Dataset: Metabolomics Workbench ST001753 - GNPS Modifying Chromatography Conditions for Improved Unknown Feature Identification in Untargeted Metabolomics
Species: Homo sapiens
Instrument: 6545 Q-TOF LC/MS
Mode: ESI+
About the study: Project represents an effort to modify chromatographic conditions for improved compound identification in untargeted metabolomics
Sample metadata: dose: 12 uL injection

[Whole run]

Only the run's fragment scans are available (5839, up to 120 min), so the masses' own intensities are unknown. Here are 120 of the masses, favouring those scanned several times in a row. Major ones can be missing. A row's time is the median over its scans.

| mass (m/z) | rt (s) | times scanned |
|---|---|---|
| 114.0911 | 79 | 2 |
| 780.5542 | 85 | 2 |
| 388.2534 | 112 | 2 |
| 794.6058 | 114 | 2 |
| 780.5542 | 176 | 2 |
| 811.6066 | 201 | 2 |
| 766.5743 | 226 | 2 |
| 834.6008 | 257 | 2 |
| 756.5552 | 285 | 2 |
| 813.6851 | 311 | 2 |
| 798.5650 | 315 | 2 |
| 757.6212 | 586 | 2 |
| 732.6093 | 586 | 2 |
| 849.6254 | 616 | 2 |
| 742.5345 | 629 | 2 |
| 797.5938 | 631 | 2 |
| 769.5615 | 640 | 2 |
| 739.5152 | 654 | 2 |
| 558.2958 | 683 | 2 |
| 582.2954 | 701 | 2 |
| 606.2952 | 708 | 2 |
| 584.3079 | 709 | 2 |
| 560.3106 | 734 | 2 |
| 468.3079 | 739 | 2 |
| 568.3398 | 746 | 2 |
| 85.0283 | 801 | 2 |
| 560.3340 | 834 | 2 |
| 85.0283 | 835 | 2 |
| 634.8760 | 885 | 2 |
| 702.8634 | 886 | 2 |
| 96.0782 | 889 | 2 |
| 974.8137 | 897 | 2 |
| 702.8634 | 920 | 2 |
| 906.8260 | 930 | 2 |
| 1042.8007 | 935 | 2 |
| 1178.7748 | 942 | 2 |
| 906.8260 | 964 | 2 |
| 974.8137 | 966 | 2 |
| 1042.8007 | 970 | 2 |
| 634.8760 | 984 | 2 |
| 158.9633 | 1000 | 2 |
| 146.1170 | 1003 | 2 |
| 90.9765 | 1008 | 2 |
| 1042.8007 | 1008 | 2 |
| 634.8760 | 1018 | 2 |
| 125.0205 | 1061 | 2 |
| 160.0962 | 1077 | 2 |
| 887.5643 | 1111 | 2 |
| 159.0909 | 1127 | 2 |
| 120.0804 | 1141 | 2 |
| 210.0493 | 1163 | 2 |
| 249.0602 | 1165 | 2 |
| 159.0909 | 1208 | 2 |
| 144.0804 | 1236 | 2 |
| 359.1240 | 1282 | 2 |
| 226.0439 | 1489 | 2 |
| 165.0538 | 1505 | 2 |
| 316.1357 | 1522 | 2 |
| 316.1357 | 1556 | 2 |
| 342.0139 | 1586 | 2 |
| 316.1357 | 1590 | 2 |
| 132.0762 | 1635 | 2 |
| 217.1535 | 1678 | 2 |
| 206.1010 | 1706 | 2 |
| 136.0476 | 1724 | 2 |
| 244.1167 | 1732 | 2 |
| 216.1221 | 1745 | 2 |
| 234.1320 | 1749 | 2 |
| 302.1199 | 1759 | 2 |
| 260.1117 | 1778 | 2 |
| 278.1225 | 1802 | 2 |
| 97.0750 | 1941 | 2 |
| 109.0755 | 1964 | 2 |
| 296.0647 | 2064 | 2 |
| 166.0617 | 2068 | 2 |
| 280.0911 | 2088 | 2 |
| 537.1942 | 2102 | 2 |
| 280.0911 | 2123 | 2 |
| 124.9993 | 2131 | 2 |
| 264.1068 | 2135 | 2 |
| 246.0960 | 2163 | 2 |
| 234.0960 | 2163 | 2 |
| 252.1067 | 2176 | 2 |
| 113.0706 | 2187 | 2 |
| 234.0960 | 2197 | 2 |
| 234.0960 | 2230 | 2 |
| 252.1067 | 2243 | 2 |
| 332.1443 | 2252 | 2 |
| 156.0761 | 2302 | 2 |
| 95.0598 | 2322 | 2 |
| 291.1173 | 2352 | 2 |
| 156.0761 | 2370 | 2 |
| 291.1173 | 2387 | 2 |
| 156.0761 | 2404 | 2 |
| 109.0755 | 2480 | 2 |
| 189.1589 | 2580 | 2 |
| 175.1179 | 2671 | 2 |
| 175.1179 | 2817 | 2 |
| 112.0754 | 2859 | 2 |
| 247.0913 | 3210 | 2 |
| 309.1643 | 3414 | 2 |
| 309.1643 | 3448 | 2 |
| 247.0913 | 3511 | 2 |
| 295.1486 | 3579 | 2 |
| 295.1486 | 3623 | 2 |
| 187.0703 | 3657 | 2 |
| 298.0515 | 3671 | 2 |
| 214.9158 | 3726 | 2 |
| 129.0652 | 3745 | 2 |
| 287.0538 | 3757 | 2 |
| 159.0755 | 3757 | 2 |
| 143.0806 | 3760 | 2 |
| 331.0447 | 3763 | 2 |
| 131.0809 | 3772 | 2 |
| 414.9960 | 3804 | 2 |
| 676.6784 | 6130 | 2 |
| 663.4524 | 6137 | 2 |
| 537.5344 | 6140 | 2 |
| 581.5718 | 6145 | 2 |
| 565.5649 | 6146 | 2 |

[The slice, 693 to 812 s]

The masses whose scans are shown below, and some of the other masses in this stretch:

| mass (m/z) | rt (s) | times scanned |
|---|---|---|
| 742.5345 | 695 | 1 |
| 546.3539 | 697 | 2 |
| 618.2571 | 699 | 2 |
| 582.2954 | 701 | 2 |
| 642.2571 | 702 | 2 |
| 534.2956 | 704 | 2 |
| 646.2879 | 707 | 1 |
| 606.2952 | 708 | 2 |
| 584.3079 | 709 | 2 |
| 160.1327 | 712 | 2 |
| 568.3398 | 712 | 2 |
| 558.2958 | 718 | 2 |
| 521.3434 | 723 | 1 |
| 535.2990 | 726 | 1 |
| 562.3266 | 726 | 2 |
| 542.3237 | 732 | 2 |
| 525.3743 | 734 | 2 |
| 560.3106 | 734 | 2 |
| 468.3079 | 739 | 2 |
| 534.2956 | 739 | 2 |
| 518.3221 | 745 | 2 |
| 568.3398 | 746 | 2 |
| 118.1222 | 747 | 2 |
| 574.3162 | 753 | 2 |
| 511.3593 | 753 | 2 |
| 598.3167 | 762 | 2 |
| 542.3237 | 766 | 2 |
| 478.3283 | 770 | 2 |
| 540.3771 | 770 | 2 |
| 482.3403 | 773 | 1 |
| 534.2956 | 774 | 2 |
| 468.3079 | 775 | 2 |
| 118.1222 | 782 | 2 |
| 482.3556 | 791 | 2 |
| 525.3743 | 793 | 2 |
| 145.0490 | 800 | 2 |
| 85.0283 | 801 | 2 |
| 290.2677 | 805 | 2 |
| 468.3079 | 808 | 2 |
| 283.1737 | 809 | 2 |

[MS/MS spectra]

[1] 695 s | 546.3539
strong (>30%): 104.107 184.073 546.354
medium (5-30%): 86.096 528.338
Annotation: Assigned product ions: 184.073 C5H15NO4P+, 104.107 C5H14NO+. C28H53NO7P+; most likely C28H52NO7P as [M+H]+. No structure assigned. Estimated probability 0.98. Class: Glycerophospholipids.

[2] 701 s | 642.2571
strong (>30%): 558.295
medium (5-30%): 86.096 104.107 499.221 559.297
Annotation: Low-mass fragments fit 104.107 C5H14NO+, 86.096 C5H12N+.

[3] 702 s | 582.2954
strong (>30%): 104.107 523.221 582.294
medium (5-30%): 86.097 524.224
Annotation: Neutral losses: C3H9N to 523.221. Assigned product ions: 523.221 C25H41KO7P+, 104.107 C5H14NO+. Tentatively the lipid LPC 20:4 (C28H50NO7P, [M+K]+). Estimated probability 0.66.

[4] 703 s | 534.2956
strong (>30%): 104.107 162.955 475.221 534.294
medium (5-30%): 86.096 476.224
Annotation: Neutral losses: C3H9N to 475.221. Peaks explained: 475.221 C21H41KO7P+, 162.955 C2H5KO4P+, 104.107 C5H14NO+, 86.096 C5H12N+. Tentatively the lipid LPC 16:0 (C24H50NO7P, [M+K]+). Estimated probability 0.63.

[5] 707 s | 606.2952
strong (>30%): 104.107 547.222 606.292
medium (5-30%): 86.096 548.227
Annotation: Neutral losses: C3H9N to 547.222. Tentatively the lipid LPC 22:6 (C30H50NO7P, [M+K]+). Another ion of the same compound would help confirm this. Estimated probability 0.60.

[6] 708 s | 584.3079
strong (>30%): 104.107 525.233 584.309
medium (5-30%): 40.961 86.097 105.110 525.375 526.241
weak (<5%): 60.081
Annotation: Neutral losses: C3H9N to 525.233. Tentatively the lipid LPC 20:3 (C28H52NO7P, [M+K]+). Another ion of the same compound would help confirm this. Estimated probability 0.55.

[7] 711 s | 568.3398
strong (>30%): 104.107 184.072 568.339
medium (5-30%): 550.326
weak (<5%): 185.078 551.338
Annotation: Comes out with scan 5, and the two masses fit one molecule, C30H50NO7P, as [M+K]+ there and [M+H]+ here. Peaks explained: 550.326 C30H49NO6P+, 184.072 C5H15NO4P+, 104.107 C5H14NO+. Level 3: LPC 22:6 | C30H50NO7P | [M+H]+.

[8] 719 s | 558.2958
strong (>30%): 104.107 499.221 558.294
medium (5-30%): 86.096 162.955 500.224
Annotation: Neutral losses: C3H9N to 499.221. Fragment formulas: 499.221 C23H41KO7P+, 104.107 C5H14NO+. Tentatively the lipid LPC 18:2 (C26H50NO7P, [M+K]+). Estimated probability 0.57.

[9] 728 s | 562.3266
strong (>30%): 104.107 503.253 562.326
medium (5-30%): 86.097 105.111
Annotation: Neutral losses: C3H9N to 503.253. Peaks explained: 503.253 C23H45KO7P+, 104.107 C5H14NO+, 86.097 C5H12N+. Likely the lipid LPC 18:0 (C26H54NO7P, [M+K]+). Estimated probability 0.86.

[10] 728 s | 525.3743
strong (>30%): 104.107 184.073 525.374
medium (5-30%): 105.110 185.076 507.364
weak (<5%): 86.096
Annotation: Neutral losses: H2O to 507.364. Composition C26H55NO7P+; not identified further. Estimated probability 0.96. Class: Glycerophospholipids. What was isolated is the M+1 isotope of that ion.

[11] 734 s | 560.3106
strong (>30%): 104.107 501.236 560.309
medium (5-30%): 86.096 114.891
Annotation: Neutral losses: C3H9N to 501.236. Likely the lipid LPC 18:1 (C26H52NO7P, [M+K]+). Estimated probability 0.88.

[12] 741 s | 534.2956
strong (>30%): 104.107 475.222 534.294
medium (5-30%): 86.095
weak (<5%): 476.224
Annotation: Neutral losses: C3H9N to 475.222. Fragment formulas: 475.222 C21H41KO7P+, 104.107 C5H14NO+, 86.095 C5H12N+. Likely the lipid LPC 16:0 (C24H50NO7P, [M+K]+). Estimated probability 0.82.

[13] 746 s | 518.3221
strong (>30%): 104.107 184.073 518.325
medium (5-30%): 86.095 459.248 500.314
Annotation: Neutral losses: H2O to 500.314. Assigned ions: 500.314 C26H47NO6P+, 459.248 C23H40O7P+, 184.073 C5H15NO4P+, 104.107 C5H14NO+. C26H49NO7P+; most likely C26H48NO7P as [M+H]+. No structure assigned. Estimated probability 0.89. Class: Glycerophospholipids.

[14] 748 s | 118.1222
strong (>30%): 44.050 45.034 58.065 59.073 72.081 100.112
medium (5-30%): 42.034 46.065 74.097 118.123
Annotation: Neutral losses: H2O to 100.112, C2H6O to 72.081. Fragment formulas: 58.065 C3H8N+, 44.050 C2H6N+. Likely N,N-Diethylethanolamine, CCN(CC)CCO (C6H15NO, [M+H]+). Estimated probability 0.80. Class: Organonitrogen compounds.
Candidates for C6H15NO [M+H]+, with the chance of each: N,N-Diethylethanolamine, CCN(CC)CCO 80% | not listed 20%

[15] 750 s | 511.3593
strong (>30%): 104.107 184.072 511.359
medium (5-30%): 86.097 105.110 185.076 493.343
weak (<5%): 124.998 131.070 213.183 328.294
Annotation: Low-mass fragments fit 104.107 C5H14NO+, 86.097 C5H12N+. Possible markers: 104.107 (choline).

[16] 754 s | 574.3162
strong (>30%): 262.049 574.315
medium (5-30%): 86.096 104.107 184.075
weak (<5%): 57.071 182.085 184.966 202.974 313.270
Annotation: Low-mass fragments fit 104.107 C5H14NO+, 86.096 C5H12N+, 57.071 C4H9+. Possible markers: 104.107 (choline).

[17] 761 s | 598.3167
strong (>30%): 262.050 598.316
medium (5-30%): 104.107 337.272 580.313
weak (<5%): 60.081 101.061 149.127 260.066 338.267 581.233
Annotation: Ion formula probably C26H44N7O9+. This spectrum alone may not be enough to confirm it. Estimated probability 0.55.

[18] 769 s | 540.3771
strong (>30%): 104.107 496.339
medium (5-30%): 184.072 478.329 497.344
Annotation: Low-mass fragments fit 104.107 C5H14NO+. Possible markers: 104.107 (choline). Formula candidates: C32H50N3O4+, score 0.13.

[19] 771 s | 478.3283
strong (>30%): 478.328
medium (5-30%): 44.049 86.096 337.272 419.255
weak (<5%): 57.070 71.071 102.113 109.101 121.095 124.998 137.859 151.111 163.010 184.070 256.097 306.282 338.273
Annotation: Neutral losses: C3H9N to 419.255. Assigned ions: 337.272 C21H37O3+, 86.096 C5H12N+. Composition C24H49NO6P+; not identified further. Estimated probability 0.98. Class: Glycerophospholipids.

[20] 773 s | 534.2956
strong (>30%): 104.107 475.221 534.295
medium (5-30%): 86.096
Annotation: Neutral losses: C3H9N to 475.221. Peaks explained: 475.221 C21H41KO7P+, 104.107 C5H14NO+, 86.096 C5H12N+. Likely the lipid LPC 16:0 (C24H50NO7P, [M+K]+). Estimated probability 0.82.

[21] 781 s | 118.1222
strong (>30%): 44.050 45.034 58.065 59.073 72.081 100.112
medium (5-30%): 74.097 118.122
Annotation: Neutral losses: H2O to 100.112, C2H6O to 72.081. Assigned ions: 72.081 C4H10N+, 58.065 C3H8N+, 44.050 C2H6N+. Likely N,N-Diethylethanolamine, CCN(CC)CCO (C6H15NO, [M+H]+). Estimated probability 0.80. Class: Organonitrogen compounds.
Candidates for C6H15NO [M+H]+, with the chance of each: N,N-Diethylethanolamine, CCN(CC)CCO 80% | not listed 20%

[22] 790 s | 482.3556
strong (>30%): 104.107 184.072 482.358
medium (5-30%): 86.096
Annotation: Fragment formulas: 184.072 C5H15NO4P+, 104.107 C5H14NO+, 86.096 C5H12N+. Likely the lipid LPC O-16:0 (C24H52NO6P, [M+H]+). Estimated probability 0.83.

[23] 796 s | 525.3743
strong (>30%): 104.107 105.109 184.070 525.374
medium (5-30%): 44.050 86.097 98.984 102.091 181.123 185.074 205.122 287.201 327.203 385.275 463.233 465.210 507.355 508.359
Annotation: Ion formula probably C26H55NO7P+. What was isolated is the M+1 isotope of that ion.

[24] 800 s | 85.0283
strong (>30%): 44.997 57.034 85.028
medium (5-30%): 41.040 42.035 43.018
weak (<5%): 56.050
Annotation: Neutral losses: CO to 57.034, CO2 to 41.040. Ion formula probably C4H5O2+. May be an in-source fragment. Estimated probability 0.79.

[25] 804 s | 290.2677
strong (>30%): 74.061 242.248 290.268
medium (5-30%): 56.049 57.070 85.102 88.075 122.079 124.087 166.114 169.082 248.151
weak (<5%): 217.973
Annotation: Peaks explained: 242.248 C15H32NO+, 88.075 C4H10NO+, 85.102 C6H13+, 74.061 C3H8NO+, 57.070 C4H9+, 56.049 C3H6N+. Ion formula probably C16H36NO3+. Estimated probability 0.75.

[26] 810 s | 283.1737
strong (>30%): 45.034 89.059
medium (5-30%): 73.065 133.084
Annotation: Fragments: 89.059 C4H9O2+, 73.065 C4H9O+, 45.034 C2H5O+. [M+H]+ of C12H26O7; best candidate, uncertain: Hexaethylene glycol, OCCOCCOCCOCCOCCOCCO. Estimated probability 0.69. Class: Organooxygen compounds.
Candidates for C12H26O7 [M+H]+, with the chance of each: Hexaethylene glycol, OCCOCCOCCOCCOCCOCCO 69% | not listed 31%

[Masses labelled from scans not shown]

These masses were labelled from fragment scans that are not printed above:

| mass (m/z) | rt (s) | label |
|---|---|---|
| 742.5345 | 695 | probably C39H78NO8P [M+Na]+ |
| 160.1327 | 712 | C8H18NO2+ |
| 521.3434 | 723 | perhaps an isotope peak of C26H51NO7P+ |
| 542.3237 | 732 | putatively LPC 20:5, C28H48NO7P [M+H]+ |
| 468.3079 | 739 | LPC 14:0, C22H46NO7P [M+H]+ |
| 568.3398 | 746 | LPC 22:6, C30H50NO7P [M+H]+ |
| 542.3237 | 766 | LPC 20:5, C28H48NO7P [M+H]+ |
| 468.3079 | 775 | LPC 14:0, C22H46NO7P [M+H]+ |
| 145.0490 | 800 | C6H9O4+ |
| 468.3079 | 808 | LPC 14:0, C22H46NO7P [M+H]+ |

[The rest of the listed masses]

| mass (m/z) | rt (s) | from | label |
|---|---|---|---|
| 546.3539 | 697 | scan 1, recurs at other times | probably C28H52NO7P [M+H]+ (perhaps background, or a peak's tail) |
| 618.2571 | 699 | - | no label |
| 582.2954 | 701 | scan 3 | tentatively LPC 20:4, C28H50NO7P [M+K]+ |
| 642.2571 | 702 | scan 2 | no label |
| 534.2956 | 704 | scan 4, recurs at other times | tentatively LPC 16:0, C24H50NO7P [M+K]+ (perhaps background, or a peak's tail) |
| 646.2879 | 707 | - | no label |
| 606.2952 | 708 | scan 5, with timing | probably [M+K]+ of the molecule that gives 568.3398 (LPC 22:6) |
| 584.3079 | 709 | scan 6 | tentatively LPC 20:3, C28H52NO7P [M+K]+ |
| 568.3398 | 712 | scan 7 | LPC 22:6, C30H50NO7P [M+H]+ |
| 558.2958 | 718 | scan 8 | tentatively LPC 18:2, C26H50NO7P [M+K]+ |
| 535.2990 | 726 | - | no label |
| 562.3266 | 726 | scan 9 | likely LPC 18:0, C26H54NO7P [M+K]+ |
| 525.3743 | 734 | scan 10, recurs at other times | perhaps an isotope peak of C26H55NO7P+ (perhaps background, or a peak's tail) |
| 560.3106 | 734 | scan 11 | likely LPC 18:1, C26H52NO7P [M+K]+ |
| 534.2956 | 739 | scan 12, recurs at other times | likely LPC 16:0, C24H50NO7P [M+K]+ (perhaps background, or a peak's tail) |
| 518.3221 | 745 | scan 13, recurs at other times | probably C26H48NO7P [M+H]+ (perhaps background, or a peak's tail) |
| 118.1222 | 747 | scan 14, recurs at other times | likely N,N-Diethylethanolamine, C6H15NO [M+H]+, usually a lab contaminant (perhaps background, or a peak's tail) |
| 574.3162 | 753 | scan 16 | no label |
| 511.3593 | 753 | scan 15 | no label |
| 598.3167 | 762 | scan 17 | tentatively C26H44N7O9+ |
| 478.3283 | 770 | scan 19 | C24H49NO6P+ |
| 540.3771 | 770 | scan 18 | no label |
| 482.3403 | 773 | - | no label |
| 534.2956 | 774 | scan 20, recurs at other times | likely LPC 16:0, C24H50NO7P [M+K]+ (perhaps background, or a peak's tail) |
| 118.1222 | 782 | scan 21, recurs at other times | likely N,N-Diethylethanolamine, C6H15NO [M+H]+, usually a lab contaminant (perhaps background, or a peak's tail) |
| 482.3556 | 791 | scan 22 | likely LPC O-16:0, C24H52NO6P [M+H]+ |
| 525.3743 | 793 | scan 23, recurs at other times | perhaps an isotope peak of C26H55NO7P+ (perhaps background, or a peak's tail) |
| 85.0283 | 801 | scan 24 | tentatively C4H5O2+ |
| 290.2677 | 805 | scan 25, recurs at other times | tentatively C16H36NO3+ (perhaps background, or a peak's tail) |
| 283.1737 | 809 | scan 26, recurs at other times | tentatively Hexaethylene glycol, C12H26O7 [M+H]+, usually a lab contaminant (perhaps background, or a peak's tail) |

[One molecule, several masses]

- At 712 s, 2 masses probably come from one molecule, LPC 22:6 (C30H50NO7P): 568.3398 [M+H]+ and 606.2952 [M+K]+.